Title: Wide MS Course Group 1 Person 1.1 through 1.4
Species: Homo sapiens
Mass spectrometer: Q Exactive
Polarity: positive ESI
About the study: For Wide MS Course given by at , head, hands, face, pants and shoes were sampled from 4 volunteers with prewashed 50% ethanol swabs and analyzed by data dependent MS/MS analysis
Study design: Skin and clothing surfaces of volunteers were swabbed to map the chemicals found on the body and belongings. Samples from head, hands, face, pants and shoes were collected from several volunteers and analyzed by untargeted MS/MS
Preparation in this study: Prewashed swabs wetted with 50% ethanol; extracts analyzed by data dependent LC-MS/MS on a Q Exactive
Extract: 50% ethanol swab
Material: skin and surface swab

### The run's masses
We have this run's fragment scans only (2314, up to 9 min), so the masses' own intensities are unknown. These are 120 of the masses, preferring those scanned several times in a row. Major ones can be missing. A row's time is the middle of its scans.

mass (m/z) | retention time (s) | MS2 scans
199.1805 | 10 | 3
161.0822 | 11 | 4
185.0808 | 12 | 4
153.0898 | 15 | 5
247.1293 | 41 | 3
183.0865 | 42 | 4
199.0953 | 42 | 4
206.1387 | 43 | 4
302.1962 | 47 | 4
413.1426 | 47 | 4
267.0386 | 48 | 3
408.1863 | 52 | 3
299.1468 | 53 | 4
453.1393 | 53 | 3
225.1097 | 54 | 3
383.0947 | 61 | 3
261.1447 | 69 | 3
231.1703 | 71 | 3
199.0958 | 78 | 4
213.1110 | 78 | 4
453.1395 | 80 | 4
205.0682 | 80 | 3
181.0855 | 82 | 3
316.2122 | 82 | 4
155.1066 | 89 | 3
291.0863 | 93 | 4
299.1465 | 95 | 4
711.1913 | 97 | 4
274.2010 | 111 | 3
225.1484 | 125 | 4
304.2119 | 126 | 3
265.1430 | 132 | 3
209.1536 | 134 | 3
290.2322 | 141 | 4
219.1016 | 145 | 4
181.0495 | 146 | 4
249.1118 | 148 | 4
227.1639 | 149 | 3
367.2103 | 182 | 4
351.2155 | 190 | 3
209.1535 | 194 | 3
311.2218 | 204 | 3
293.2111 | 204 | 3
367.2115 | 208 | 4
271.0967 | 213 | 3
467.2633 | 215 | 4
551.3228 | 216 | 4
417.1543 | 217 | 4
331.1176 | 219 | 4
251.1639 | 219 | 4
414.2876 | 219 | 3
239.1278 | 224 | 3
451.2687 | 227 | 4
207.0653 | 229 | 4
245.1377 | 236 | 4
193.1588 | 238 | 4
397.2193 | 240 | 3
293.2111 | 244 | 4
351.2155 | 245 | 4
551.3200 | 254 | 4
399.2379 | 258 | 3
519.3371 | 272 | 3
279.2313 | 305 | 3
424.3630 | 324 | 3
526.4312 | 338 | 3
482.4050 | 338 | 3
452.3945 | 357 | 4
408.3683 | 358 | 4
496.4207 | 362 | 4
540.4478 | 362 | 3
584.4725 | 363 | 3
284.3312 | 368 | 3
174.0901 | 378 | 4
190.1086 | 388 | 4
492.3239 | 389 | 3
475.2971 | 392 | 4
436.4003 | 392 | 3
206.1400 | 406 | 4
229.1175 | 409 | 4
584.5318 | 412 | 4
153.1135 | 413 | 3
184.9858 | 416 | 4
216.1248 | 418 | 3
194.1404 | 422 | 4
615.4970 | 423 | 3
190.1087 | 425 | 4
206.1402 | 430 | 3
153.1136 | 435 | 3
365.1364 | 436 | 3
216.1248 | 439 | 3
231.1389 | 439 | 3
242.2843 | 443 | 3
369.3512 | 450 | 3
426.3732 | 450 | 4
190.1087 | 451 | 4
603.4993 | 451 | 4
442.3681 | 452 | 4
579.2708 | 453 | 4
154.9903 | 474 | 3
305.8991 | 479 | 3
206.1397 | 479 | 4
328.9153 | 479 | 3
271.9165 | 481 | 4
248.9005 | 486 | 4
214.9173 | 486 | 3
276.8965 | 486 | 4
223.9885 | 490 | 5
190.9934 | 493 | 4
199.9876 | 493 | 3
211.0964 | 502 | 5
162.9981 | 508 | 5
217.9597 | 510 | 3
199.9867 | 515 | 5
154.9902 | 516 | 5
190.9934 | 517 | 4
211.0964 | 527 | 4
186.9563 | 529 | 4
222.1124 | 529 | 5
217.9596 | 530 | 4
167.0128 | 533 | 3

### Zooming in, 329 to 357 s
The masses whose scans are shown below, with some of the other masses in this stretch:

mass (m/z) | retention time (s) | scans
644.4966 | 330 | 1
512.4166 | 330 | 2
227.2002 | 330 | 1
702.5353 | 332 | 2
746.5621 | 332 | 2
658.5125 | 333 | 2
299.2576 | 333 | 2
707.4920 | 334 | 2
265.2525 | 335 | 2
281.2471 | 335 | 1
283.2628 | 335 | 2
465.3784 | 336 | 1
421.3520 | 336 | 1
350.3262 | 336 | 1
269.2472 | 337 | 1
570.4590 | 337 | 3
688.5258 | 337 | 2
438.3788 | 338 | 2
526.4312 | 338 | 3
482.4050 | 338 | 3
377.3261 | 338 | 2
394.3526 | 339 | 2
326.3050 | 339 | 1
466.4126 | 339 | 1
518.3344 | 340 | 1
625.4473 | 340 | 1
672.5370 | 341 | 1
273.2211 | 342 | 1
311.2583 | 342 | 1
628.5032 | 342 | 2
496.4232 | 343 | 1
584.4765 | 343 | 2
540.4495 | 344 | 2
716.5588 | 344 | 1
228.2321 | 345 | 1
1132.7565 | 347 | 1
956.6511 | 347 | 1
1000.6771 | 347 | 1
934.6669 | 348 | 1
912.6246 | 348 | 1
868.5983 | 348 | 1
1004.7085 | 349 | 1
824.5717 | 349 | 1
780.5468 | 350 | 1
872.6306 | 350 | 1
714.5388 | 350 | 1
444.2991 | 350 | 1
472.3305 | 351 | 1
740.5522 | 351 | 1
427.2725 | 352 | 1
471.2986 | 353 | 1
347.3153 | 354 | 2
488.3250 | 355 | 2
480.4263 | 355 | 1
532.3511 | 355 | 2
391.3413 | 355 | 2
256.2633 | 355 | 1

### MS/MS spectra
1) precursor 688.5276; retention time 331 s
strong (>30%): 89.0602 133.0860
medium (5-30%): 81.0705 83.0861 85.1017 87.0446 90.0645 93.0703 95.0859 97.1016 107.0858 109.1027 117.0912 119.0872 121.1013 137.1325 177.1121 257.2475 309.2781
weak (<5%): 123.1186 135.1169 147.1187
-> Fragments with one fitting formula: 137.1325 C10H17+, 133.0860 C6H13O3+, 121.1013 C9H13+, 117.0912 C6H13O2+, 107.0858 C8H11+, 97.1016 C7H13+, 95.0859 C7H11+, 93.0703 C7H9+, 89.0602 C4H9O2+, 87.0446 C4H7O2+, 85.1017 C6H13+, 83.0861 C6H11+, 81.0705 C6H9+. Possible markers: 133.0860 (polyethylene glycol unit), 89.0602 (polyethylene glycol unit).

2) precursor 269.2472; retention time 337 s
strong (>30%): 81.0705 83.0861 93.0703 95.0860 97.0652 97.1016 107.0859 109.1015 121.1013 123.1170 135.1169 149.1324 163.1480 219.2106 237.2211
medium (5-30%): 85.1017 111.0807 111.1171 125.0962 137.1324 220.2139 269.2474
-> Composition C17H33O2+; not identified further. Class: Fatty Acyls.
Structure candidates for C17H34O3 [M+H-H2O]+, most likely first:
  methyl 7-hydroxyhexadecanoate, CCCCCCCCCC(O)CCCCCC(=O)OC 7%
  methyl 10-hydroxyhexadecanoate, CCCCCCC(O)CCCCCCCCC(=O)OC 7%
  methyl 8-hydroxyhexadecanoate, CCCCCCCCC(O)CCCCCCC(=O)OC 6%
  methyl 6-hydroxyhexadecanoate, CCCCCCCCCCC(O)CCCCC(=O)OC 5%
  methyl 9-hydroxyhexadecanoate, CCCCCCCC(O)CCCCCCCC(=O)OC 3%
  not listed 72%
Fragment ions:
  81.0705 = C6H9+
  83.0861 = C6H11+
  85.1017 = C6H13+
  93.0703 = C7H9+
  95.0860 = C7H11+
  97.0652 = C6H9O+
  97.1016 = C7H13+
  107.0859 = C8H11+
  109.1015 = C8H13+
  111.0807 = C7H11O+
  111.1171 = C8H15+
  121.1013 = C9H13+
  123.1170 = C9H15+
  125.0962 = C8H13O+
  135.1169 = C10H15+
  137.1324 = C10H17+
  219.2106 = C16H27+
  237.2211 = C16H29O+ loss of CH4O
  269.2474 = C17H33O2+ precursor

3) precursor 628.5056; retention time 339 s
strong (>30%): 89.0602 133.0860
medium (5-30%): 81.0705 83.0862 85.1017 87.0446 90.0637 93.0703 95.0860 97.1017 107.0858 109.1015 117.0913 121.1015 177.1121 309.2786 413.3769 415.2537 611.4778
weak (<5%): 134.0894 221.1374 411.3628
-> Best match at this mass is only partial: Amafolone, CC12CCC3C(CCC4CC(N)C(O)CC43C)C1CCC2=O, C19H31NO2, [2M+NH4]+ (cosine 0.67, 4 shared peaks). Fragments with one fitting formula: 133.0860 C6H13O3+, 121.1015 C9H13+, 117.0913 C6H13O2+, 109.1015 C8H13+, 107.0858 C8H11+, 97.1017 C7H13+, 95.0860 C7H11+, 93.0703 C7H9+, 89.0602 C4H9O2+, 87.0446 C4H7O2+, 85.1017 C6H13+, 83.0862 C6H11+, 81.0705 C6H9+. Possible markers: 133.0860 (polyethylene glycol unit), 89.0602 (polyethylene glycol unit).

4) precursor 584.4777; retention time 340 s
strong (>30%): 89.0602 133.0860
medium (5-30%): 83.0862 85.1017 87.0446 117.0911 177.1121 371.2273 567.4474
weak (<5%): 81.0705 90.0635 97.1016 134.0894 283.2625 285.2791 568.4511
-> Fragments with one fitting formula: 133.0860 C6H13O3+, 117.0911 C6H13O2+, 89.0602 C4H9O2+, 87.0446 C4H7O2+, 85.1017 C6H13+, 83.0862 C6H11+. Possible markers: 133.0860 (polyethylene glycol unit), 89.0602 (polyethylene glycol unit).

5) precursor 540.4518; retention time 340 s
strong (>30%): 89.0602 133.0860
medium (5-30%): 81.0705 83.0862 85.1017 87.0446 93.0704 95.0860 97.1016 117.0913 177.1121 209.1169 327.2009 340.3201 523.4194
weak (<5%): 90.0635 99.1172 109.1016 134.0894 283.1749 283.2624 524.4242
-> Fragments with one fitting formula: 133.0860 C6H13O3+, 117.0913 C6H13O2+, 97.1016 C7H13+, 95.0860 C7H11+, 93.0704 C7H9+, 89.0602 C4H9O2+, 87.0446 C4H7O2+, 85.1017 C6H13+, 83.0862 C6H11+, 81.0705 C6H9+. Possible markers: 133.0860 (polyethylene glycol unit), 89.0602 (polyethylene glycol unit).

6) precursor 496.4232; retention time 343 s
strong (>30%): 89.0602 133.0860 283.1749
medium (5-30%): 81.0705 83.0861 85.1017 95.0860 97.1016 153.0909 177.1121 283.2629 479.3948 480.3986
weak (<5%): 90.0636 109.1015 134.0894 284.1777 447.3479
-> Tentatively 3,6,9,12,15,18-Hexaoxadotriacontan-1-ol, CCCCCCCCCCCCCCOCCOCCOCCOCCOCCOCCO or a related isomer (C26H54O7, [M+NH4]+).
Fragment ions:
  81.0705 = C6H9+
  83.0861 = C6H11+
  85.1017 = C6H13+
  95.0860 = C7H11+
  97.1016 = C7H13+
  109.1015 = C8H13+
  153.0909 = C9H13O2+
  283.1749 = C12H27O7+
  479.3948 = C26H55O7+ loss of NH3

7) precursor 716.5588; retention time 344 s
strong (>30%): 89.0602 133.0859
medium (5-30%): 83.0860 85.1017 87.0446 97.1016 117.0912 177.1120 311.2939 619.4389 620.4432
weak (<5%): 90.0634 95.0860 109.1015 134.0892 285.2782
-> Fragments with one fitting formula: 133.0859 C6H13O3+, 117.0912 C6H13O2+, 97.1016 C7H13+, 89.0602 C4H9O2+, 87.0446 C4H7O2+, 85.1017 C6H13+, 83.0860 C6H11+. Possible markers: 133.0859 (polyethylene glycol unit), 89.0602 (polyethylene glycol unit).

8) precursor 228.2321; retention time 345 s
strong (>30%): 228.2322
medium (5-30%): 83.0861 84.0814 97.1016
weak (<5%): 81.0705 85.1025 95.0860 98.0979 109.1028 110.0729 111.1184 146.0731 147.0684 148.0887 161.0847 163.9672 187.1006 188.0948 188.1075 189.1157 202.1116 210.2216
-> Likely formula C14H29NO ([M+H]+, ion C14H30NO+).
Structure candidates for C14H29NO [M+H]+, most likely first:
  N-tetradecylidenehydroxylamine, CCCCCCCCCCCCCC=NO 19%
  not listed 81%
Fragment ions:
  81.0705 = C6H9+
  83.0861 = C6H11+
  84.0814 = C5H10N+
  95.0860 = C7H11+
  97.1016 = C7H13+
  210.2216 = C14H28N+ loss of H2O
  228.2322 = C14H30NO+ precursor

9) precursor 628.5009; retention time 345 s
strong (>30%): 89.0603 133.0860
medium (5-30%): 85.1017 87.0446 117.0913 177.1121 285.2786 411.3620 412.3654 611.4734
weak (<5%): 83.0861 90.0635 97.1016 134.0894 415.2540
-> Tentatively CCCCCCCCCCCCCCOCCOCCOCCOCCOCCOCCOCCOCCOCCO or a related isomer (C32H66O10, [M+NH4]+).
Fragment ions:
  83.0861 = C6H11+
  85.1017 = C6H13+
  87.0446 = C4H7O2+
  89.0603 = C4H9O2+
  97.1016 = C7H13+
  117.0913 = C6H13O2+
  133.0860 = C6H13O3+
  177.1121 = C8H17O4+
  285.2786 = C18H37O2+
  415.2540 = C18H39O10+
  611.4734 = C32H67O10+ loss of NH3

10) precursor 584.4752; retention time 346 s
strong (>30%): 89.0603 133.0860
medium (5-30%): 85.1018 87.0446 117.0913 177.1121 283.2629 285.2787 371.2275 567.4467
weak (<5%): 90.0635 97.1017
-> Tentatively CCCCCCCCCCCCCCOCCOCCOCCOCCOCCOCCOCCOCCO or a related isomer (C30H62O9, [M+NH4]+).
Fragment ions:
  85.1018 = C6H13+
  87.0446 = C4H7O2+
  89.0603 = C4H9O2+
  97.1017 = C7H13+
  117.0913 = C6H13O2+
  133.0860 = C6H13O3+
  177.1121 = C8H17O4+
  283.2629 = C18H35O2+
  285.2787 = C18H37O2+
  371.2275 = C16H35O9+
  567.4467 = C30H63O9+ loss of NH3

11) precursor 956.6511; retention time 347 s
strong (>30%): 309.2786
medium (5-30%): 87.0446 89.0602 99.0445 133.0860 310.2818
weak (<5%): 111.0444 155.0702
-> Composition C46H95NNaO17+; not identified further. This ion alone may not settle the call.
Fragment ions:
  87.0446 = C4H7O2+
  89.0602 = C4H9O2+
  99.0445 = C5H7O2+
  111.0444 = C6H7O2+
  133.0860 = C6H13O3+
  155.0702 = C8H11O3+
  309.2786 = C20H37O2+

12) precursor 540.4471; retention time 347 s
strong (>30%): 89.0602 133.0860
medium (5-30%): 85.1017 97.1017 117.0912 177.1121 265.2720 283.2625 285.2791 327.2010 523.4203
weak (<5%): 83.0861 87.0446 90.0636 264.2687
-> Tentatively CCCCCCCCCCCCCCOCCOCCOCCOCCOCCOCCOCCO or a related isomer (C28H58O8, [M+NH4]+).
Fragment ions:
  83.0861 = C6H11+
  85.1017 = C6H13+
  87.0446 = C4H7O2+
  97.1017 = C7H13+
  117.0912 = C6H13O2+
  264.2687 = C18H34N+
  283.2625 = C18H35O2+
  285.2791 = C18H37O2+
  327.2010 = C14H31O8+
  523.4203 = C28H59O8+ loss of NH3

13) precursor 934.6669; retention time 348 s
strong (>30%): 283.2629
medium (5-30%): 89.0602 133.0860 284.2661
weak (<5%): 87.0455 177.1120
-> Likely CCCCCCCCCCCCCCCC(=O)OCCOCCOCCOCCOCCOCCOCCOCCOCCOCCOCCOCCOCCOCCOCCO or a close isomer (C46H92O17, [M+NH4]+). Class: Fatty Acyls.
Fragment ions:
  89.0602 = C4H9O2+
  133.0860 = C6H13O3+
  177.1120 = C8H17O4+
  283.2629 = C18H35O2+

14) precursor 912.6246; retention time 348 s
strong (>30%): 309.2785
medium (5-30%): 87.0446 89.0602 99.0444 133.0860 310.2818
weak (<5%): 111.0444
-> Likely formula C46H86O16 ([M+NH4]+, ion C46H90NO16+).
Fragment ions:
  87.0446 = C4H7O2+
  89.0602 = C4H9O2+
  99.0444 = C5H7O2+
  111.0444 = C6H7O2+
  133.0860 = C6H13O3+
  309.2785 = C20H37O2+

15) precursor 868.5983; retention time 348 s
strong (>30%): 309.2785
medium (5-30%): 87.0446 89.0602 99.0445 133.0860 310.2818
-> Ion formula probably C44H86NO15+.
Fragment ions:
  87.0446 = C4H7O2+
  89.0602 = C4H9O2+
  99.0445 = C5H7O2+
  133.0860 = C6H13O3+
  309.2785 = C20H37O2+

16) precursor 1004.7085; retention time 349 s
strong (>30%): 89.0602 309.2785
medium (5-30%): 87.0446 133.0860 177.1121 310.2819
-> Fragments with one fitting formula: 133.0860 C6H13O3+, 89.0602 C4H9O2+, 87.0446 C4H7O2+. Possible markers: 133.0860 (polyethylene glycol unit), 89.0602 (polyethylene glycol unit).

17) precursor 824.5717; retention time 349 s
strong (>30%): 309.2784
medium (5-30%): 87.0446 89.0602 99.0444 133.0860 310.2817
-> Ion formula probably C42H82NO14+.
Fragment ions:
  87.0446 = C4H7O2+
  89.0602 = C4H9O2+
  99.0444 = C5H7O2+
  133.0860 = C6H13O3+
  309.2784 = C20H37O2+

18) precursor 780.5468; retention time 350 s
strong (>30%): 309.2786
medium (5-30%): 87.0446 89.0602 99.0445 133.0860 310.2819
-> Likely formula C40H74O13 ([M+NH4]+, ion C40H78NO13+).
Fragment ions:
  87.0446 = C4H7O2+
  89.0602 = C4H9O2+
  99.0445 = C5H7O2+
  133.0860 = C6H13O3+
  309.2786 = C20H37O2+

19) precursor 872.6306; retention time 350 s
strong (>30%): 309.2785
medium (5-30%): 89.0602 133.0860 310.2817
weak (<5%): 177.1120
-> Likely formula C44H86O15 ([M+NH4]+, ion C44H90NO15+).
Structure candidates for C44H86O15 [M+NH4]+, most likely first:
  CCCCCCCCC=CCCCCCCCC(=O)OCCOCCOCCOCCOCCOCCOCCOCCOCCOCCOCCOCCOCCO (in silico) 20%
  not listed 80%
Fragment ions:
  89.0602 = C4H9O2+
  133.0860 = C6H13O3+
  177.1120 = C8H17O4+
  309.2785 = C20H37O2+

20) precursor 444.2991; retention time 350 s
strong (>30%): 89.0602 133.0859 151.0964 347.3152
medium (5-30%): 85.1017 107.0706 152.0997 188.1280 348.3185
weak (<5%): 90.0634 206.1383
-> Composition C20H46NO7S+; not identified further.
Fragment ions:
  85.1017 = C6H13+
  89.0602 = C4H9O2+
  107.0706 = C4H11O3+
  133.0859 = C6H13O3+
  151.0964 = C6H15O4+
  188.1280 = C9H18NO3+
  206.1383 = C9H20NO4+
  347.3152 = C20H43O4+ loss of H3NO3S

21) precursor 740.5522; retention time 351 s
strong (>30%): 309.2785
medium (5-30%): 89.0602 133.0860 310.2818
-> Likely formula C38H74O12 ([M+NH4]+, ion C38H78NO12+). Class: Fatty Acyls.
Structure candidates for C38H74O12 [M+NH4]+, most likely first:
  CCCCCCCCC=CCCCCCCCC(=O)OCCOCCOCCOCCOCCOCCOCCOCCOCCOCCO (in silico) 22%
  not listed 78%
Fragment ions:
  89.0602 = C4H9O2+
  133.0860 = C6H13O3+
  309.2785 = C20H37O2+

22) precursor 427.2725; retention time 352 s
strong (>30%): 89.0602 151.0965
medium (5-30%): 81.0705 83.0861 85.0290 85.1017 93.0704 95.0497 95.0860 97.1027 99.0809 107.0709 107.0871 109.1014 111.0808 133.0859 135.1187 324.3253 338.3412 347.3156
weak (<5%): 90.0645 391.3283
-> Tentatively 2-[2-(2-tetradecoxyethoxy)ethoxy]ethyl hydrogen sulfate, CCCCCCCCCCCCCCOCCOCCOCCOS(=O)(=O)O or a related isomer (C20H42O7S, [M+H]+).
Fragment ions:
  81.0705 = C6H9+
  83.0861 = C6H11+
  85.0290 = C4H5O2+
  85.1017 = C6H13+
  89.0602 = C4H9O2+
  93.0704 = C7H9+
  95.0497 = C6H7O+
  95.0860 = C7H11+
  99.0809 = C6H11O+
  107.0709 = C4H11O3+
  109.1014 = C8H13+
  111.0808 = C7H11O+
  133.0859 = C6H13O3+
  151.0965 = C6H15O4+
  347.3156 = C20H43O4+ loss of SO3

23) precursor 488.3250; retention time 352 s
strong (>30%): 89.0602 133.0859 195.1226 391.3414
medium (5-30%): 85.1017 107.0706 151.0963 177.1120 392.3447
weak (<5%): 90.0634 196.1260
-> Likely CCCCCCCCCCCCCCOCCOCCOCCOCCOS(=O)(=O)O or a close isomer (C22H46O8S, [M+NH4]+).
Fragment ions:
  85.1017 = C6H13+
  89.0602 = C4H9O2+
  107.0706 = C4H11O3+
  133.0859 = C6H13O3+
  151.0963 = C6H15O4+
  177.1120 = C8H17O4+
  195.1226 = C8H19O5+
  391.3414 = C22H47O5+ loss of H3NO3S

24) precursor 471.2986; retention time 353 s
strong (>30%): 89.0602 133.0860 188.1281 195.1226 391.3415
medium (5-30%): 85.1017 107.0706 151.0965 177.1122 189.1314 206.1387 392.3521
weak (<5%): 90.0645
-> Elutes with scan 23, and the two masses fit one molecule, C22H46O8S, as [M+NH4]+ there and [M+H]+ here. Tentatively CCCCCCCCCCCCCCOCCOCCOCCOCCOS(=O)(=O)O or a related isomer (C22H46O8S, [M+H]+). Class: Organic sulfuric acids and derivatives.
Fragment ions:
  85.1017 = C6H13+
  89.0602 = C4H9O2+
  107.0706 = C4H11O3+
  133.0860 = C6H13O3+
  151.0965 = C6H15O4+
  177.1122 = C8H17O4+
  195.1226 = C8H19O5+
  391.3415 = C22H47O5+ loss of SO3

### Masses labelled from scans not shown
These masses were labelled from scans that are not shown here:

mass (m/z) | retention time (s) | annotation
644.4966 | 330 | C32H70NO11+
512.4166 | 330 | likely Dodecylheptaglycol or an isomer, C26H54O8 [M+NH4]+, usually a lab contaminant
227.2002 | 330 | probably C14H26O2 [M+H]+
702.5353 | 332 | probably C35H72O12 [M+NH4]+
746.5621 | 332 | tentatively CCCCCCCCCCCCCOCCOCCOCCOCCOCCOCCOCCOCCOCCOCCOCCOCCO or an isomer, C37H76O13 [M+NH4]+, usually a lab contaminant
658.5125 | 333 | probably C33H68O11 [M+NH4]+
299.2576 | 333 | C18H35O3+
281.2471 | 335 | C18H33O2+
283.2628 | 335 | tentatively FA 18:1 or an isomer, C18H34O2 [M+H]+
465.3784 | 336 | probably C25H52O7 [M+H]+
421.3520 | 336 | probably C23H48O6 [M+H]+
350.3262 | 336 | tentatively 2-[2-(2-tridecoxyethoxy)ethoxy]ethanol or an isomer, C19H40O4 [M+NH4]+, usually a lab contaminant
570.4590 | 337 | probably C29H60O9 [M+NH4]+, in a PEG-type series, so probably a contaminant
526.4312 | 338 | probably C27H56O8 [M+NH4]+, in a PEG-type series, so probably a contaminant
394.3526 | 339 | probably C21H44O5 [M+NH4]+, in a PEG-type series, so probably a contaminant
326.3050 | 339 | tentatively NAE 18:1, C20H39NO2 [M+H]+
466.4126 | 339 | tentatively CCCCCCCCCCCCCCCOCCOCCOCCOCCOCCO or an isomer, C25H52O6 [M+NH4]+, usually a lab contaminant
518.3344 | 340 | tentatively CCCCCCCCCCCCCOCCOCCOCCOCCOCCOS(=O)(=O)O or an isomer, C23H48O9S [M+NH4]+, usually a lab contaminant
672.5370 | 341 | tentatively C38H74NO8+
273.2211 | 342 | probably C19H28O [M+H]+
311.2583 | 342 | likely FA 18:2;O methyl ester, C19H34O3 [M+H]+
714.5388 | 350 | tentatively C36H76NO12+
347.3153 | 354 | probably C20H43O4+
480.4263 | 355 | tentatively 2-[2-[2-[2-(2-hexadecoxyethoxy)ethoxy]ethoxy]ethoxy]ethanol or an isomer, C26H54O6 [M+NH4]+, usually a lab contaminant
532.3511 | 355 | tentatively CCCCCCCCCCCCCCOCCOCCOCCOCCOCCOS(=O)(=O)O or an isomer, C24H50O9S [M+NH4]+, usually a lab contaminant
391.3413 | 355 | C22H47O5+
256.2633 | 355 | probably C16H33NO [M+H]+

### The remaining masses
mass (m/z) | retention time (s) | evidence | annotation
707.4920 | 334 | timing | probably [M+Na]+ of the molecule that gives 702.5353 (C35H72O12)
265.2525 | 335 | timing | probably [M+H-H2O]+ of the molecule that gives 283.2628 (tentatively FA 18:1 or an isomer)
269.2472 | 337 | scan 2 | C17H33O2+
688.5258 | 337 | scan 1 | unknown
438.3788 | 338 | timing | probably [M+NH4]+ of the molecule that gives 421.3520 (C23H48O6)
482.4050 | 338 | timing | probably [M+NH4]+ of the molecule that gives 465.3784 (C25H52O7)
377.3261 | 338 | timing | probably [M+H]+ of the molecule that gives 394.3526 (C21H44O5), in a PEG-type series, so probably a contaminant
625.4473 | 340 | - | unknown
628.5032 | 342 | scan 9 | tentatively CCCCCCCCCCCCCCOCCOCCOCCOCCOCCOCCOCCOCCOCCO or an isomer, C32H66O10 [M+NH4]+, usually a lab contaminant
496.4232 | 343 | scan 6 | tentatively 3,6,9,12,15,18-Hexaoxadotriacontan-1-ol or an isomer, C26H54O7 [M+NH4]+, usually a lab contaminant
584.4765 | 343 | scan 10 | tentatively CCCCCCCCCCCCCCOCCOCCOCCOCCOCCOCCOCCOCCO or an isomer, C30H62O9 [M+NH4]+, usually a lab contaminant
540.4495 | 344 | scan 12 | tentatively CCCCCCCCCCCCCCOCCOCCOCCOCCOCCOCCOCCO or an isomer, C28H58O8 [M+NH4]+, usually a lab contaminant
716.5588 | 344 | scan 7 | unknown
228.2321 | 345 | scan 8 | probably C14H29NO [M+H]+
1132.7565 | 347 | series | likely an ethoxylated polymer, one of a series 44.026 Da apart in neutral mass
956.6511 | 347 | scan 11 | probably C46H95NNaO17+, in a PEG-type series, so probably a contaminant
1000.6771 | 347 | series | likely an ethoxylated polymer, one of a series 44.026 Da apart in neutral mass
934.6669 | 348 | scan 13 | likely CCCCCCCCCCCCCCCC(=O)OCCOCCOCCOCCOCCOCCOCCOCCOCCOCCOCCOCCOCCOCCOCCO or an isomer, C46H92O17 [M+NH4]+, usually a lab contaminant
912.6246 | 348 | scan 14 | probably C46H86O16 [M+NH4]+, in a PEG-type series, so probably a contaminant
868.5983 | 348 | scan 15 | tentatively C44H86NO15+, in a PEG-type series, so probably a contaminant
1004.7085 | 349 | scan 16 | unknown
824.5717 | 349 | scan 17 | tentatively C42H82NO14+, in a PEG-type series, so probably a contaminant
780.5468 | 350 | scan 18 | probably C40H74O13 [M+NH4]+, in a PEG-type series, so probably a contaminant
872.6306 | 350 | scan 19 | probably C44H86O15 [M+NH4]+
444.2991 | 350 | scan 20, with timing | probably [M+NH4]+ of the molecule that gives 427.2725 (C20H42O7S), usually a lab contaminant
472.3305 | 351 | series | likely an ethoxylated polymer, one of a series 44.026 Da apart in neutral mass
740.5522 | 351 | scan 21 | probably C38H74O12 [M+NH4]+
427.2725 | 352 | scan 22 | tentatively 2-[2-(2-tetradecoxyethoxy)ethoxy]ethyl hydrogen sulfate or an isomer, C20H42O7S [M+H]+, usually a lab contaminant
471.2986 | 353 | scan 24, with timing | probably [M+H]+ of the molecule that gives 488.3250 (likely CCCCCCCCCCCCCCOCCOCCOCCOCCOS(=O)(=O)O or an isomer), usually a lab contaminant
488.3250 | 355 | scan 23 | likely CCCCCCCCCCCCCCOCCOCCOCCOCCOS(=O)(=O)O or an isomer, C22H46O8S [M+NH4]+, usually a lab contaminant

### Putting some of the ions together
- At 332 s, 2 masses probably come from one molecule, C35H72O12: 702.5353 [M+NH4]+ and 707.4920 [M+Na]+.
- At 335 s, 2 masses probably come from one molecule, tentatively FA 18:1 or an isomer (C18H34O2): 283.2628 [M+H]+ and 265.2525 [M+H-H2O]+.
- At 336 s, 2 masses probably come from one molecule, C25H52O7: 465.3784 [M+H]+ and 482.4050 [M+NH4]+.
- At 336 s, 2 masses probably come from one molecule, C23H48O6: 421.3520 [M+H]+ and 438.3788 [M+NH4]+.
- At 339 s, 2 masses probably come from one molecule, C21H44O5, in a PEG-type series, so probably a contaminant: 394.3526 [M+NH4]+ and 377.3261 [M+H]+.
- At 352 s, 2 masses probably come from one molecule, tentatively 2-[2-(2-tetradecoxyethoxy)ethoxy]ethyl hydrogen sulfate or an isomer (C20H42O7S), usually a lab contaminant: 427.2725 [M+H]+ and 444.2991 [M+NH4]+.
- At 355 s, 2 masses probably come from one molecule, likely CCCCCCCCCCCCCCOCCOCCOCCOCCOS(=O)(=O)O or an isomer (C22H46O8S), usually a lab contaminant: 488.3250 [M+NH4]+ and 471.2986 [M+H]+.